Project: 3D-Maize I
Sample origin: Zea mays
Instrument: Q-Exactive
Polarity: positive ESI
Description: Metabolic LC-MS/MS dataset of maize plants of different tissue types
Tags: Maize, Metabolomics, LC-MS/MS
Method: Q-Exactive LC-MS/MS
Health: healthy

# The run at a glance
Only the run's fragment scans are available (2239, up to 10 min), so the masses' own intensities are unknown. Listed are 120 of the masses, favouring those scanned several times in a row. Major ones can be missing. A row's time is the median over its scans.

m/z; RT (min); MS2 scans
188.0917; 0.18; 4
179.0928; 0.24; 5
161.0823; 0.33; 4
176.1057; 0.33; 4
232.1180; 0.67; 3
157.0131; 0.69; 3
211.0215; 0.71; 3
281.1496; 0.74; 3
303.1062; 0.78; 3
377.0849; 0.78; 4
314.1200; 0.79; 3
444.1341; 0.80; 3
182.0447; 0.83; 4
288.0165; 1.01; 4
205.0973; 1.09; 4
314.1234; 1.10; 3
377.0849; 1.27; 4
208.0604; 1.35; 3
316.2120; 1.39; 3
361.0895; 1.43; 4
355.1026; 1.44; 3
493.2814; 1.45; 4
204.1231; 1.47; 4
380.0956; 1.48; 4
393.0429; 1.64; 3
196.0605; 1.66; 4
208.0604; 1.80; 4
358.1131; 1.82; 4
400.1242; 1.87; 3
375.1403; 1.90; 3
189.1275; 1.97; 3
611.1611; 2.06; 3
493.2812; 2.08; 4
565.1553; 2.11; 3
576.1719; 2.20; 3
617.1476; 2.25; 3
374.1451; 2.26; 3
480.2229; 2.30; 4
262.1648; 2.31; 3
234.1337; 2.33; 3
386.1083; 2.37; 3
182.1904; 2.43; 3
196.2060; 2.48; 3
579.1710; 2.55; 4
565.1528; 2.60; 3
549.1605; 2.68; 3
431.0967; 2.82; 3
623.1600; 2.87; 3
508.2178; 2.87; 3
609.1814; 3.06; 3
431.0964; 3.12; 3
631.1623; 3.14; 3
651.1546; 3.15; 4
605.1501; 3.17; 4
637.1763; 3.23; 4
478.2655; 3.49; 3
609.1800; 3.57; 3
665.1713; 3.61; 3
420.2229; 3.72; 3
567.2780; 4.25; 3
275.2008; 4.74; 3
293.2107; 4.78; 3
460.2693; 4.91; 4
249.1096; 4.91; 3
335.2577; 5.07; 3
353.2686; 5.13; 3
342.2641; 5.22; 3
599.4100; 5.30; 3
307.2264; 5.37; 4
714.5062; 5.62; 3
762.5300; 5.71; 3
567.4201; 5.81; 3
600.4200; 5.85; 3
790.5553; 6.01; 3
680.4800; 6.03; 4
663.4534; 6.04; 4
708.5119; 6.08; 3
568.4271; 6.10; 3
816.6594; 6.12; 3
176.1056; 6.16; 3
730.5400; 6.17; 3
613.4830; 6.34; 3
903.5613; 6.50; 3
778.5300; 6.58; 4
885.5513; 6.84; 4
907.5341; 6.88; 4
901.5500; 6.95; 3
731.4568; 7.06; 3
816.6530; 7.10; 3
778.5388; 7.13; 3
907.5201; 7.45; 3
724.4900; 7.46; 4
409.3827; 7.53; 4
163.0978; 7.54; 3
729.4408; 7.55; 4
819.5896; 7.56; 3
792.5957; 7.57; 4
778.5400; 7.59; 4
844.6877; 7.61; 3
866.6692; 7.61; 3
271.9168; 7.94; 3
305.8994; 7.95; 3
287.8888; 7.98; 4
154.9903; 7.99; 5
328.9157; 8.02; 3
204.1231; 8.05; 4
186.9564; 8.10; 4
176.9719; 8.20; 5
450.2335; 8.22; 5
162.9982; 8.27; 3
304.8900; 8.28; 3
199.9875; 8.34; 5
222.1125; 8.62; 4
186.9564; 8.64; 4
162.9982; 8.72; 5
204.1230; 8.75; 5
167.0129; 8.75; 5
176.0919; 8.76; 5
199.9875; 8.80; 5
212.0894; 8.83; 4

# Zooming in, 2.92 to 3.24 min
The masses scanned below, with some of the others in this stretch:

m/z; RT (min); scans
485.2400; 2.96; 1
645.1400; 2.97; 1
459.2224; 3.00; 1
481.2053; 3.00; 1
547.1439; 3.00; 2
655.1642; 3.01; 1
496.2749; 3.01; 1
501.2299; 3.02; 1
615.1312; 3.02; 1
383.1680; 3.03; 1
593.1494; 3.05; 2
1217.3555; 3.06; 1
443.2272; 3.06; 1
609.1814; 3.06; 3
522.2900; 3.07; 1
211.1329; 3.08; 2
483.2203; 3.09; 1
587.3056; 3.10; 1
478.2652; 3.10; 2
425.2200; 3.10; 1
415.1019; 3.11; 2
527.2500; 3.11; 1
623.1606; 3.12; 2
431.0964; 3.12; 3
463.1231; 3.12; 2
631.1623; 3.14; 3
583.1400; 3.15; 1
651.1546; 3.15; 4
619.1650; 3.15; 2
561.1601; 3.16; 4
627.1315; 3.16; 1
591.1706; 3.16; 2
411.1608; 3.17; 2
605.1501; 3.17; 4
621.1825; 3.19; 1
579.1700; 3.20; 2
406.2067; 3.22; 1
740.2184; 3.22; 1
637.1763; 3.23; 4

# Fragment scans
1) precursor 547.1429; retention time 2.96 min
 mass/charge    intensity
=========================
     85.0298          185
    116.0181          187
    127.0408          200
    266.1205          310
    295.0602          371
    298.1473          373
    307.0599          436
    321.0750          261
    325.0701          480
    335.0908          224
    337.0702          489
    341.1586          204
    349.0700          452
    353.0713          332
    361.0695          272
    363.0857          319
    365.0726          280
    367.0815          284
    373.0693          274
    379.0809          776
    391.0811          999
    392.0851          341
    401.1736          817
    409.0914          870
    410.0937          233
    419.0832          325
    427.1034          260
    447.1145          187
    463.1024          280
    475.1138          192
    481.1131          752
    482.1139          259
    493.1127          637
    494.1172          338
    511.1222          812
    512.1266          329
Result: Ion formula C26H27O13+; adduct and structure open. Estimated probability 0.99.
Annotated peaks: 295.0602 C17H11O5+ | 307.0599 C18H11O5+ | 321.0750 C19H13O5+ | 325.0701 C18H13O6+ | 335.0908 C20H15O5+ | 337.0702 C19H13O6+ | 349.0700 C20H13O6+ | 353.0713 C12H17O12+ | 363.0857 C21H15O6+ | 365.0726 C13H17O12+ | 367.0815 C20H15O7+ | 379.0809 C21H15O7+ | 409.0914 C22H17O8+ | 419.0832 C16H19O13+ | 427.1034 C22H19O9+ | 447.1145 C18H23O13+ | 463.1024 C25H19O9+ | 481.1131 C25H21O10+ | 493.1127 C26H21O10+ (loss of 3 H2O) | 511.1222 C26H23O11+ (loss of 2 H2O)

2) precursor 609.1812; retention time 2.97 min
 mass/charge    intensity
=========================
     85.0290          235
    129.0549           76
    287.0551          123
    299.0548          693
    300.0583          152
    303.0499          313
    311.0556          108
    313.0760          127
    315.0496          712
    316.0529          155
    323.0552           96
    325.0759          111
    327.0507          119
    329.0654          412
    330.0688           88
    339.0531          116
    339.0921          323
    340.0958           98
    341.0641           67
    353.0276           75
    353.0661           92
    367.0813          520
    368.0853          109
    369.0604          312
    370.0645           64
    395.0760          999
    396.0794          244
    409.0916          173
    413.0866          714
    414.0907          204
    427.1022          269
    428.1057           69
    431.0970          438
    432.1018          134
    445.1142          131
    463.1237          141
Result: Ion formula C28H33O15+; adduct and structure open. Estimated probability 0.99. Likely class: Flavonoids.
Annotated peaks: 85.0290 C4H5O2+ | 129.0549 C6H9O3+ | 287.0551 C15H11O6+ | 299.0548 C16H11O6+ | 303.0499 C15H11O7+ | 311.0556 C17H11O6+ | 313.0760 C10H17O11+ | 315.0496 C16H11O7+ | 323.0552 C18H11O6+ | 325.0759 C11H17O11+ | 327.0507 C17H11O7+ | 329.0654 C17H13O7+ | 339.0921 C12H19O11+ | 353.0661 C19H13O7+ | 367.0813 C20H15O7+ | 369.0604 C19H13O8+ | 413.0866 C21H17O9+ | 427.1022 C22H19O9+ | 431.0970 C21H19O10+ | 445.1142 C22H21O10+ | 463.1237 C22H23O11+

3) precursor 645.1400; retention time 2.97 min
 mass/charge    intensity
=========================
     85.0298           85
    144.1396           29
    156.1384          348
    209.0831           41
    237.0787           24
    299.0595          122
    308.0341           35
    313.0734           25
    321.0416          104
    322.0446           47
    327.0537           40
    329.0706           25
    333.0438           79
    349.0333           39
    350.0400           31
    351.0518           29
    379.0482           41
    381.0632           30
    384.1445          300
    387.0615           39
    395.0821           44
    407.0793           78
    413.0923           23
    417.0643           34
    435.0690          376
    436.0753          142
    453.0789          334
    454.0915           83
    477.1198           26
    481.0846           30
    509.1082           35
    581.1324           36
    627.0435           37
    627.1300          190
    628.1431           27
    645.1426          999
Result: Likely formula C28H30O16 ([M+Na]+, ion C28H30NaO16+). Estimated probability 0.87.
Annotated peaks: 299.0595 C7H16NaO11+ | 313.0734 C8H18NaO11+ | 327.0537 C8H16NaO12+ | 329.0706 C8H18NaO12+ | 333.0438 C10H14NaO11+ | 349.0333 C17H10NaO7+ | 351.0518 C19H11O7+ | 379.0482 C11H16NaO13+ | 381.0632 C11H18NaO13+ | 407.0793 C13H20NaO13+ | 417.0643 C14H18NaO13+ | 435.0690 C21H16NaO9+ | 453.0789 C21H18NaO10+ | 454.0915 C23H18O10+• | 477.1198 C26H21O9+ | 481.0846 C17H21O16+ | 645.1426 precursor

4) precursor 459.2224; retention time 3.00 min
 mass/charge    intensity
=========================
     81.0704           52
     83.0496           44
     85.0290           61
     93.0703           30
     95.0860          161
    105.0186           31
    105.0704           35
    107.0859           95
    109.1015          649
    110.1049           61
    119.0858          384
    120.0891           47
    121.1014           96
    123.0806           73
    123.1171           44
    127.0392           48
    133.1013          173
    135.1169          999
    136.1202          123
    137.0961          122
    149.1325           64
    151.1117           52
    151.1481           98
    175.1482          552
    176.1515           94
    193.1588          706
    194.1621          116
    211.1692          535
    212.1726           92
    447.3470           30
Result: Tentatively CC1=CC(=O)CC(C)(C)C1CCC(C)OC1OC(COC(=O)CC(=O)O)C(O)C(O)C1O or a related isomer (C22H34O10, [M+H]+). Estimated probability 0.69. Likely class: Fatty Acyls.
Annotated peaks: 81.0704 C6H9+ | 83.0496 C5H7O+ | 85.0290 C4H5O2+ | 95.0860 C7H11+ | 107.0859 C8H11+ | 109.1015 C8H13+ | 119.0858 C9H11+ | 121.1014 C9H13+ | 123.0806 C8H11O+ | 123.1171 C9H15+ | 127.0392 C6H7O3+ | 133.1013 C10H13+ | 135.1169 C10H15+ | 137.0961 C9H13O+ | 149.1325 C11H17+ | 151.1117 C10H15O+ | 151.1481 C11H19+ | 175.1482 C13H19+ | 193.1588 C13H21O+ | 211.1692 C13H23O2+

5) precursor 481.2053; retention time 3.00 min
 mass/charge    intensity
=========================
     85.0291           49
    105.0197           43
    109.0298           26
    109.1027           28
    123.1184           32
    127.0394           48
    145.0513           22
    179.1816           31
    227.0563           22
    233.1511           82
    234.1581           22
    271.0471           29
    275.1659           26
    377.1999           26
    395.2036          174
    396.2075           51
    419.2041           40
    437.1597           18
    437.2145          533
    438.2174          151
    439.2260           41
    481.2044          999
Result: Elutes with scan 4, and the two masses fit one molecule, C22H34O10, as [M+H]+ there and [M+Na]+ here. That would make the ion C22H34NaO10+.
Annotated peaks: 85.0291 C4H5O2+ | 127.0394 C6H7O3+ | 227.0563 C10H11O6+ | 233.1511 C13H22NaO2+ | 275.1659 C17H23O3+ | 395.2036 C19H32NaO7+ (loss of C3H2O3) | 419.2041 C21H32NaO7+ (loss of CH2O3) | 437.2145 C21H34NaO8+ (loss of CO2) | 481.2044 precursor

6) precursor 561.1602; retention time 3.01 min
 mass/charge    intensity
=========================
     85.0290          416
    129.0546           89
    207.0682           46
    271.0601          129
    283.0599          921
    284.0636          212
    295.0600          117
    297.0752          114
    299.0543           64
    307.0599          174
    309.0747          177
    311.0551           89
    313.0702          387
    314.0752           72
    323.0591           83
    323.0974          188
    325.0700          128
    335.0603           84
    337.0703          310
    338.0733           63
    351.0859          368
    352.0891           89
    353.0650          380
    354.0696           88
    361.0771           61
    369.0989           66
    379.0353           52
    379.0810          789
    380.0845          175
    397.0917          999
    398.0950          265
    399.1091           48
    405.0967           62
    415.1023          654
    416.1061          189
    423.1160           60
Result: [M+H]+ of C27H28O13: cassiaoccidentalin A, CC1OC(c2c(O)cc3oc(-c4ccc(O)cc4)cc(=O)c3c2O)C(OC2OC(C)C(O)C(O)C2O)C(=O)C1O, or an isomer much like it. Estimated probability 0.92. Likely class: Flavonoids.
Annotated peaks: 85.0290 C4H5O2+ | 129.0546 C6H9O3+ | 271.0601 C15H11O5+ | 283.0599 C16H11O5+ | 295.0600 C17H11O5+ | 297.0752 C17H13O5+ | 299.0543 C16H11O6+ | 307.0599 C18H11O5+ | 311.0551 C17H11O6+ | 313.0702 C17H13O6+ | 323.0974 C12H19O10+ | 325.0700 C18H13O6+ | 335.0603 C12H15O11+ | 337.0703 C19H13O6+ | 351.0859 C20H15O6+ | 353.0650 C19H13O7+ | 361.0771 C14H17O11+ | 369.0989 C20H17O7+ | 379.0810 C21H15O7+ | 397.0917 C21H17O8+ | 399.1091 C21H19O8+ | 415.1023 C21H19O9+ | 423.1160 C16H23O13+
Structure candidates for C27H28O13 [M+H]+, most likely first: cassiaoccidentalin A, CC1OC(c2c(O)cc3oc(-c4ccc(O)cc4)cc(=O)c3c2O)C(OC2OC(C)C(O)C(O)C2O)C(=O)C1O: 0.17 | CC1OC(c2c(O)cc(O)c3c(=O)cc(-c4ccc(O)cc4)oc23)C(OC2OC(C)C(O)C(O)C2O)C(=O)C1O: 0.04 | not listed: 0.79

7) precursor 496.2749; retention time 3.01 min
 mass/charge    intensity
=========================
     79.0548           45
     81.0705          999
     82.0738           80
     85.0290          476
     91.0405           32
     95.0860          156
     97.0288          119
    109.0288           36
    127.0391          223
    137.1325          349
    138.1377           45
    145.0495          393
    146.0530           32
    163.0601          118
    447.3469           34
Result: Tentatively Jasminoside N, CC(C)=CCCC(C)=CCOC1OC(COC2OC(CO)C(O)C(O)C2O)C(O)C(O)C1O or a related isomer (C22H38O11, [M+NH4]+). Estimated probability 0.51. Likely class: Prenol lipids.
Annotated peaks: 79.0548 C6H7+ | 81.0705 C6H9+ | 85.0290 C4H5O2+ | 95.0860 C7H11+ | 97.0288 C5H5O2+ | 127.0391 C6H7O3+ | 137.1325 C10H17+ | 145.0495 C6H9O4+ | 163.0601 C6H11O5+
Structure candidates for C22H38O11 [M+NH4]+, most likely first: Jasminoside N, CC(C)=CCCC(C)=CCOC1OC(COC2OC(CO)C(O)C(O)C2O)C(O)C(O)C1O: 0.12 | C=CC(C)(CCC=C(C)C)OC1OC(CO)C(OC2OC(CO)C(O)C(O)C2O)C(O)C1O: 0.09 | CC(C)=CCCC(C)=CCOC1OC(CO)C(OC2OC(CO)C(O)C(O)C2O)C(O)C1O: 0.06 | C=CC(C)(CCC=C(C)C)OC1OC(COC2OC(CO)C(O)C(O)C2O)C(O)C(O)C1O (in silico): 0.03 | not listed: 0.70

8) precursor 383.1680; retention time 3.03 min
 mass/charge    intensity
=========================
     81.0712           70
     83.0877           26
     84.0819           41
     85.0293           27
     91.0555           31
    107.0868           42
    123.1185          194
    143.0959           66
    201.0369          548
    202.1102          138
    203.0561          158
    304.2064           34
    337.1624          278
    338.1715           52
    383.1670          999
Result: Likely formula C17H28O8 ([M+Na]+, ion C17H28NaO8+). Estimated probability 0.81.
Annotated peaks: 85.0293 C4H5O2+ | 201.0369 C6H10NaO6+ | 203.0561 C8H11O6+ | 337.1624 C16H26NaO6+ (loss of CH2O2) | 383.1670 precursor

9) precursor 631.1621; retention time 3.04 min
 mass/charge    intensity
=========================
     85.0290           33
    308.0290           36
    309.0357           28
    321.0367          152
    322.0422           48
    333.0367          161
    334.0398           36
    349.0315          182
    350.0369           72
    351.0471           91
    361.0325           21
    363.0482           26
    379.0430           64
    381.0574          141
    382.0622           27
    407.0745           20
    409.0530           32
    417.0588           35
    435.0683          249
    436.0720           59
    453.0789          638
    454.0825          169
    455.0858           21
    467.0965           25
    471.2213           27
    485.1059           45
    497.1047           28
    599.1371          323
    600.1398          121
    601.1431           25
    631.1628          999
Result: Tentatively COc1cc2oc(-c3ccc(O)c(O)c3)cc(=O)c2c(O)c1C1OC(CO)C(O)C(O)C1OC1OC(C)C(O)C(O)C1O or a related isomer (C28H32O15, [M+Na]+). Estimated probability 0.50.
Annotated peaks: 85.0290 C4H5O2+ | 321.0367 C16H10NaO6+ | 333.0367 C17H10NaO6+ | 349.0315 C17H10NaO7+ | 351.0471 C17H12NaO7+ | 363.0482 C18H12NaO7+ | 379.0430 C18H12NaO8+ | 381.0574 C18H14NaO8+ | 409.0530 C19H14NaO9+ | 435.0683 C21H16NaO9+ | 453.0789 C21H18NaO10+ | 485.1059 C22H22NaO11+ | 497.1047 C23H22NaO11+ | 599.1371 C27H28NaO14+ (loss of CH4O) | 631.1628 precursor

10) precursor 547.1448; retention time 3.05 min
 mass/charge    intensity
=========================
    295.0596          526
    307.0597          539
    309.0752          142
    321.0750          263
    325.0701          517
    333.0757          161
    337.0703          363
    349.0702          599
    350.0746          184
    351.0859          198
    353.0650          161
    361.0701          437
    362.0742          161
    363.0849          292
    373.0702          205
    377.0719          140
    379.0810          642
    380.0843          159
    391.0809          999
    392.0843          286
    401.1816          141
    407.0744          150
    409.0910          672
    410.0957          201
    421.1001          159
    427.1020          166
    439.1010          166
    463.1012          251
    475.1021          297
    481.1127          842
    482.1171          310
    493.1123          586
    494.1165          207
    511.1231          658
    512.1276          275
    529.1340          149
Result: Ion formula C26H27O13+; adduct and structure open. Estimated probability 1.00. Likely class: Flavonoids.
Annotated peaks: 295.0596 C17H11O5+ | 307.0597 C18H11O5+ | 309.0752 C18H13O5+ | 321.0750 C19H13O5+ | 325.0701 C18H13O6+ | 333.0757 C20H13O5+ | 337.0703 C19H13O6+ | 349.0702 C20H13O6+ | 351.0859 C20H15O6+ | 353.0650 C19H13O7+ | 377.0719 C14H17O12+ | 379.0810 C21H15O7+ | 409.0910 C22H17O8+ | 421.1001 C16H21O13+ | 427.1020 C22H19O9+ | 463.1012 C25H19O9+ | 475.1021 C26H19O9+ | 481.1127 C25H21O10+ | 493.1123 C26H21O10+ (loss of 3 H2O) | 511.1231 C26H23O11+ (loss of 2 H2O) | 529.1340 C26H25O12+ (loss of H2O)

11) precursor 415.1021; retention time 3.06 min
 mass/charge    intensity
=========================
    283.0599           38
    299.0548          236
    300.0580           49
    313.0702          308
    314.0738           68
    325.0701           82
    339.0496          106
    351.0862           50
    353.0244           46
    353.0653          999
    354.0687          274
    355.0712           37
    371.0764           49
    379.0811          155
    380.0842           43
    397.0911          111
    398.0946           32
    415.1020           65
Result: Likely formula C21H18O9 ([M+H]+, ion C21H19O9+). Estimated probability 0.86. Likely class: Flavonoids.
Annotated peaks: 299.0548 C16H11O6+ | 313.0702 C17H13O6+ | 325.0701 C18H13O6+ (loss of C3H6O3) | 339.0496 C18H11O7+ (loss of C3H8O2) | 351.0862 C20H15O6+ (loss of CH2O2 + H2O) | 353.0653 C19H13O7+ (loss of C2H6O2) | 371.0764 C19H15O8+ (loss of C2H4O) | 379.0811 C21H15O7+ (loss of 2 H2O) | 397.0911 C21H17O8+ (loss of H2O) | 415.1020 precursor
Structure candidates for C21H18O9 [M+H]+, most likely first: CC1OC(c2c(O)cc(O)c3c(=O)cc(-c4ccc(O)c(O)c4)oc23)CC(=O)C1O: 0.10 | not listed: 0.90

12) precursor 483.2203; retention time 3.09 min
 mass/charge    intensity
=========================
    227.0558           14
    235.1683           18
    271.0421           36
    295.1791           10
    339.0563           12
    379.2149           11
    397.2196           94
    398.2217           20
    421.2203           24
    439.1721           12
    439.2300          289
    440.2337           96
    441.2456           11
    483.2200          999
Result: Likely formula C22H36O10 ([M+Na]+, ion C22H36NaO10+). Estimated probability 0.85.
Annotated peaks: 227.0558 C10H11O6+ | 235.1683 C13H24NaO2+ | 271.0421 C9H12NaO8+ | 397.2196 C19H34NaO7+ (loss of C3H2O3) | 421.2203 C21H34NaO7+ (loss of CH2O3) | 439.2300 C21H36NaO8+ (loss of CO2) | 483.2200 precursor

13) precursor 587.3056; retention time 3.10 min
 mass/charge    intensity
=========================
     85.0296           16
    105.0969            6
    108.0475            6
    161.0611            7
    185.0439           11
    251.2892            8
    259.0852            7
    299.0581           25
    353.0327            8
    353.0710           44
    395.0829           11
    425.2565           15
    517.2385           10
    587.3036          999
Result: Tentatively Mizagliflozin, Cc1cc(OCCCNCC(C)(C)C(N)=O)ccc1Cc1c(OC2OC(CO)C(O)C(O)C2O)n[nH]c1C(C)C or a related isomer (C28H44N4O8, [M+Na]+). Estimated probability 0.60.
Annotated peaks: 353.0710 C11H14N4NaO8+ | 517.2385 C24H36N3NaO8+• | 587.3036 precursor
Structure candidates for C28H44N4O8 [M+Na]+, most likely first: Mizagliflozin, Cc1cc(OCCCNCC(C)(C)C(N)=O)ccc1Cc1c(OC2OC(CO)C(O)C(O)C2O)n[nH]c1C(C)C: 0.47 | not listed: 0.53

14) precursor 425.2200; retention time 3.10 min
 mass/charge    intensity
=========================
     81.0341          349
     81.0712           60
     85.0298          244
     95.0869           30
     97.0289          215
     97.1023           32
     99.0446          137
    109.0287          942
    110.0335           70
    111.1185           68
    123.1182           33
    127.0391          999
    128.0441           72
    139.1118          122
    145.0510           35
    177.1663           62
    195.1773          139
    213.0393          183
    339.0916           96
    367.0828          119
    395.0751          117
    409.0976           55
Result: Fragments with one fitting formula: 139.1118 C9H15O+, 127.0391 C6H7O3+, 109.0287 C6H5O2+, 99.0446 C5H7O2+, 97.0289 C5H5O2+, 81.0341 C5H5O+.

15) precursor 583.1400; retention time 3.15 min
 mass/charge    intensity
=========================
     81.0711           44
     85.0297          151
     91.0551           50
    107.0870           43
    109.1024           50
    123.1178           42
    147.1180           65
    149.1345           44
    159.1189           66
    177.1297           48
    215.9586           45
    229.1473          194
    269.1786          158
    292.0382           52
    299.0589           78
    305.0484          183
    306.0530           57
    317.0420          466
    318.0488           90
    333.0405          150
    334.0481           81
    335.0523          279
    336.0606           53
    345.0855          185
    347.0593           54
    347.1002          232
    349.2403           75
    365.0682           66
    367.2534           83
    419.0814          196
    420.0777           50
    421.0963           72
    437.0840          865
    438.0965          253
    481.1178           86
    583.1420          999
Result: Comes out with scan 6, and the two masses fit one molecule, C27H28O13, as [M+H]+ there and [M+Na]+ here. From this scan alone: [M+Na]+ of C27H28O13; probably Apimaysin, CC1OC(c2c(O)cc3oc(-c4ccc(O)cc4)cc(=O)c3c2O)C(OC2OC(C)C(O)C(O)C2O)C(O)C1=O or a near isomer. Estimated probability 0.76.
Annotated peaks: 91.0551 C7H7+ | 109.1024 C8H13+ | 123.1178 C9H15+ | 147.1180 C11H15+ | 299.0589 C7H16NaO11+ | 305.0484 C9H14NaO10+ | 317.0420 C17H10NaO5+ | 335.0523 C17H12NaO6+ | 347.0593 C11H16NaO11+ | 365.0682 C11H18NaO12+ | 437.0840 C21H18NaO9+ | 438.0965 C23H18O9+• | 583.1420 precursor
Structure candidates for C27H28O13 [M+Na]+, most likely first: Apimaysin, CC1OC(c2c(O)cc3oc(-c4ccc(O)cc4)cc(=O)c3c2O)C(OC2OC(C)C(O)C(O)C2O)C(O)C1=O: 0.21 | not listed: 0.79

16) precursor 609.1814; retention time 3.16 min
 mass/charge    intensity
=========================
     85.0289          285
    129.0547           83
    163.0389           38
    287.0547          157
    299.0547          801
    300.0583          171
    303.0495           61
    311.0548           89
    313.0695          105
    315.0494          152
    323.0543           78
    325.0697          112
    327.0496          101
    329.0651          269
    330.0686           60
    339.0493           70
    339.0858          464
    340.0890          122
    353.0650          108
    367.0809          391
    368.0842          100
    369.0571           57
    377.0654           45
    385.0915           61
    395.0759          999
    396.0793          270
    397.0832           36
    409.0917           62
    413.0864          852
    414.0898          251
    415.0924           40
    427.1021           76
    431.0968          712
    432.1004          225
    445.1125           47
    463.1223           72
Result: Appears at about the same time as scan 9, and the two masses fit one molecule, C28H32O15, as [M+Na]+ there and [M+H]+ here. That would make the ion C28H33O15+.
Annotated peaks: 85.0289 C4H5O2+ | 129.0547 C6H9O3+ | 287.0547 C15H11O6+ | 299.0547 C16H11O6+ | 303.0495 C15H11O7+ | 311.0548 C17H11O6+ | 315.0494 C16H11O7+ | 323.0543 C18H11O6+ | 327.0496 C17H11O7+ | 329.0651 C17H13O7+ | 339.0493 C18H11O7+ | 339.0858 C19H15O6+ | 353.0650 C19H13O7+ | 367.0809 C20H15O7+ | 385.0915 C20H17O8+ | 413.0864 C21H17O9+ | 427.1021 C22H19O9+ | 431.0968 C21H19O10+ | 445.1125 C22H21O10+ | 463.1223 C22H23O11+

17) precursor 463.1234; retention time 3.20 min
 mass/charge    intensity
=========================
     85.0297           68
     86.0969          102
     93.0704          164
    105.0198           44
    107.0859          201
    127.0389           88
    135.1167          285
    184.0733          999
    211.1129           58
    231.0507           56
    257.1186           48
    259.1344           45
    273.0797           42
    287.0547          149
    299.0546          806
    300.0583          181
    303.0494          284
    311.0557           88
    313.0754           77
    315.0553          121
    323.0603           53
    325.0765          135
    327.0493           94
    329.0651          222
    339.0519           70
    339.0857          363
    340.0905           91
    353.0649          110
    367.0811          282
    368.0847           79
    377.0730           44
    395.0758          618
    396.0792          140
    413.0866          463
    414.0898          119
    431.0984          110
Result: Neutral losses: CH4O to 431.0984. Fragments with one fitting formula: 135.1167 C10H15+, 107.0859 C8H11+, 93.0704 C7H9+, 86.0969 C5H12N+.

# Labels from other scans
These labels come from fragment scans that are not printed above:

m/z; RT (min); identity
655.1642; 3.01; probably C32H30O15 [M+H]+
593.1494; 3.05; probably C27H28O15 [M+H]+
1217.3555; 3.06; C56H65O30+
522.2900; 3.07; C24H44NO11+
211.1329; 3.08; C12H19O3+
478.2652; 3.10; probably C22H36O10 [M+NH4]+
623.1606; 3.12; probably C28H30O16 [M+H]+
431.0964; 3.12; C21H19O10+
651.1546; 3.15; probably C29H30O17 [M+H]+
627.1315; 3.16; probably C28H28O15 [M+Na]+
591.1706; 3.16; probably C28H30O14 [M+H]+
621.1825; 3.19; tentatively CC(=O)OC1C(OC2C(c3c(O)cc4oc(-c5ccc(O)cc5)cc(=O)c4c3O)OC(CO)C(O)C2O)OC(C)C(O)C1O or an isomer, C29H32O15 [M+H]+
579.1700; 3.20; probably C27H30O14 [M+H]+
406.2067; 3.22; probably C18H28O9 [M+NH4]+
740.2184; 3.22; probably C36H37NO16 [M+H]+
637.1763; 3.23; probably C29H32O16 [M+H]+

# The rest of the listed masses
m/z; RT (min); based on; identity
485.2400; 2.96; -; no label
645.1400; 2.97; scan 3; probably C28H30O16 [M+Na]+
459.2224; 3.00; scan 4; tentatively CC1=CC(=O)CC(C)(C)C1CCC(C)OC1OC(COC(=O)CC(=O)O)C(O)C(O)C1O or an isomer, C22H34O10 [M+H]+
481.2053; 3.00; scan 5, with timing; probably [M+Na]+ of the molecule that gives 459.2224 (C22H34O10)
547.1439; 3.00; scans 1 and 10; C26H27O13+
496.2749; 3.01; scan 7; tentatively Jasminoside N or an isomer, C22H38O11 [M+NH4]+
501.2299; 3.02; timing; probably [M+Na]+ of the molecule that gives 496.2749 (tentatively Jasminoside N or an isomer)
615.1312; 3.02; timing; probably [M+Na]+ of the molecule that gives 593.1494 (C27H28O15)
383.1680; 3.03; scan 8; probably C17H28O8 [M+Na]+
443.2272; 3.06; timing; probably [M+H-H2O]+ of the molecule that gives 478.2652 (C22H36O10)
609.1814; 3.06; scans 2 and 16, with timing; probably [M+H]+ of the molecule that gives 631.1623 (C28H32O15)
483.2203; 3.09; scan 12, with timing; probably [M+Na]+ of the molecule that gives 478.2652 (C22H36O10)
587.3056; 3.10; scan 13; tentatively Mizagliflozin or an isomer, C28H44N4O8 [M+Na]+
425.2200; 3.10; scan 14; no label
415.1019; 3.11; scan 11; probably C21H18O9 [M+H]+
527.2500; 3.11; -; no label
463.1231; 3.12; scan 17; no label
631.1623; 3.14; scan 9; tentatively COc1cc2oc(-c3ccc(O)c(O)c3)cc(=O)c2c(O)c1C1OC(CO)C(O)C(O)C1OC1OC(C)C(O)C(O)C1O or an isomer, C28H32O15 [M+Na]+
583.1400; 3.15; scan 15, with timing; likely Apimaysin or an isomer, C27H28O13 [M+Na]+, though it may just be [M+Na]+ of the molecule that gives 561.1601 (cassiaoccidentalin A or an isomer)
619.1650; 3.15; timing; probably [M+H-H2O]+ of the molecule that gives 637.1763 (C29H32O16)
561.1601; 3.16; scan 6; cassiaoccidentalin A or an isomer, C27H28O13 [M+H]+
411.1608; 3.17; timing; probably [M+Na]+ of the molecule that gives 406.2067 (C18H28O9)
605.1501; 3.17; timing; probably [M+H-H2O]+ of the molecule that gives 623.1606 (C28H30O16)

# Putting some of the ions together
- At 3.00 min, 2 masses probably come from one molecule, tentatively CC1=CC(=O)CC(C)(C)C1CCC(C)OC1OC(COC(=O)CC(=O)O)C(O)C(O)C1O or an isomer (C22H34O10): 459.2224 [M+H]+ and 481.2053 [M+Na]+.
- At 3.01 min, 2 masses probably come from one molecule, tentatively Jasminoside N or an isomer (C22H38O11): 496.2749 [M+NH4]+ and 501.2299 [M+Na]+.
- At 3.05 min, 2 masses probably come from one molecule, C27H28O15: 593.1494 [M+H]+ and 615.1312 [M+Na]+.
- At 3.10 min, 3 masses probably come from one molecule, C22H36O10: 478.2652 [M+NH4]+, 483.2203 [M+Na]+ and 443.2272 [M+H-H2O]+.
- At 3.12 min, 2 masses probably come from one molecule, C28H30O16: 623.1606 [M+H]+ and 605.1501 [M+H-H2O]+.
- At 3.14 min, 2 masses probably come from one molecule, tentatively COc1cc2oc(-c3ccc(O)c(O)c3)cc(=O)c2c(O)c1C1OC(CO)C(O)C(O)C1OC1OC(C)C(O)C(O)C1O or an isomer (C28H32O15): 631.1623 [M+Na]+ and 609.1814 [M+H]+.
- At 3.22 min, 2 masses probably come from one molecule, C18H28O9: 406.2067 [M+NH4]+ and 411.1608 [M+Na]+.
- At 3.23 min, 2 masses probably come from one molecule, C29H32O16: 637.1763 [M+H]+ and 619.1650 [M+H-H2O]+.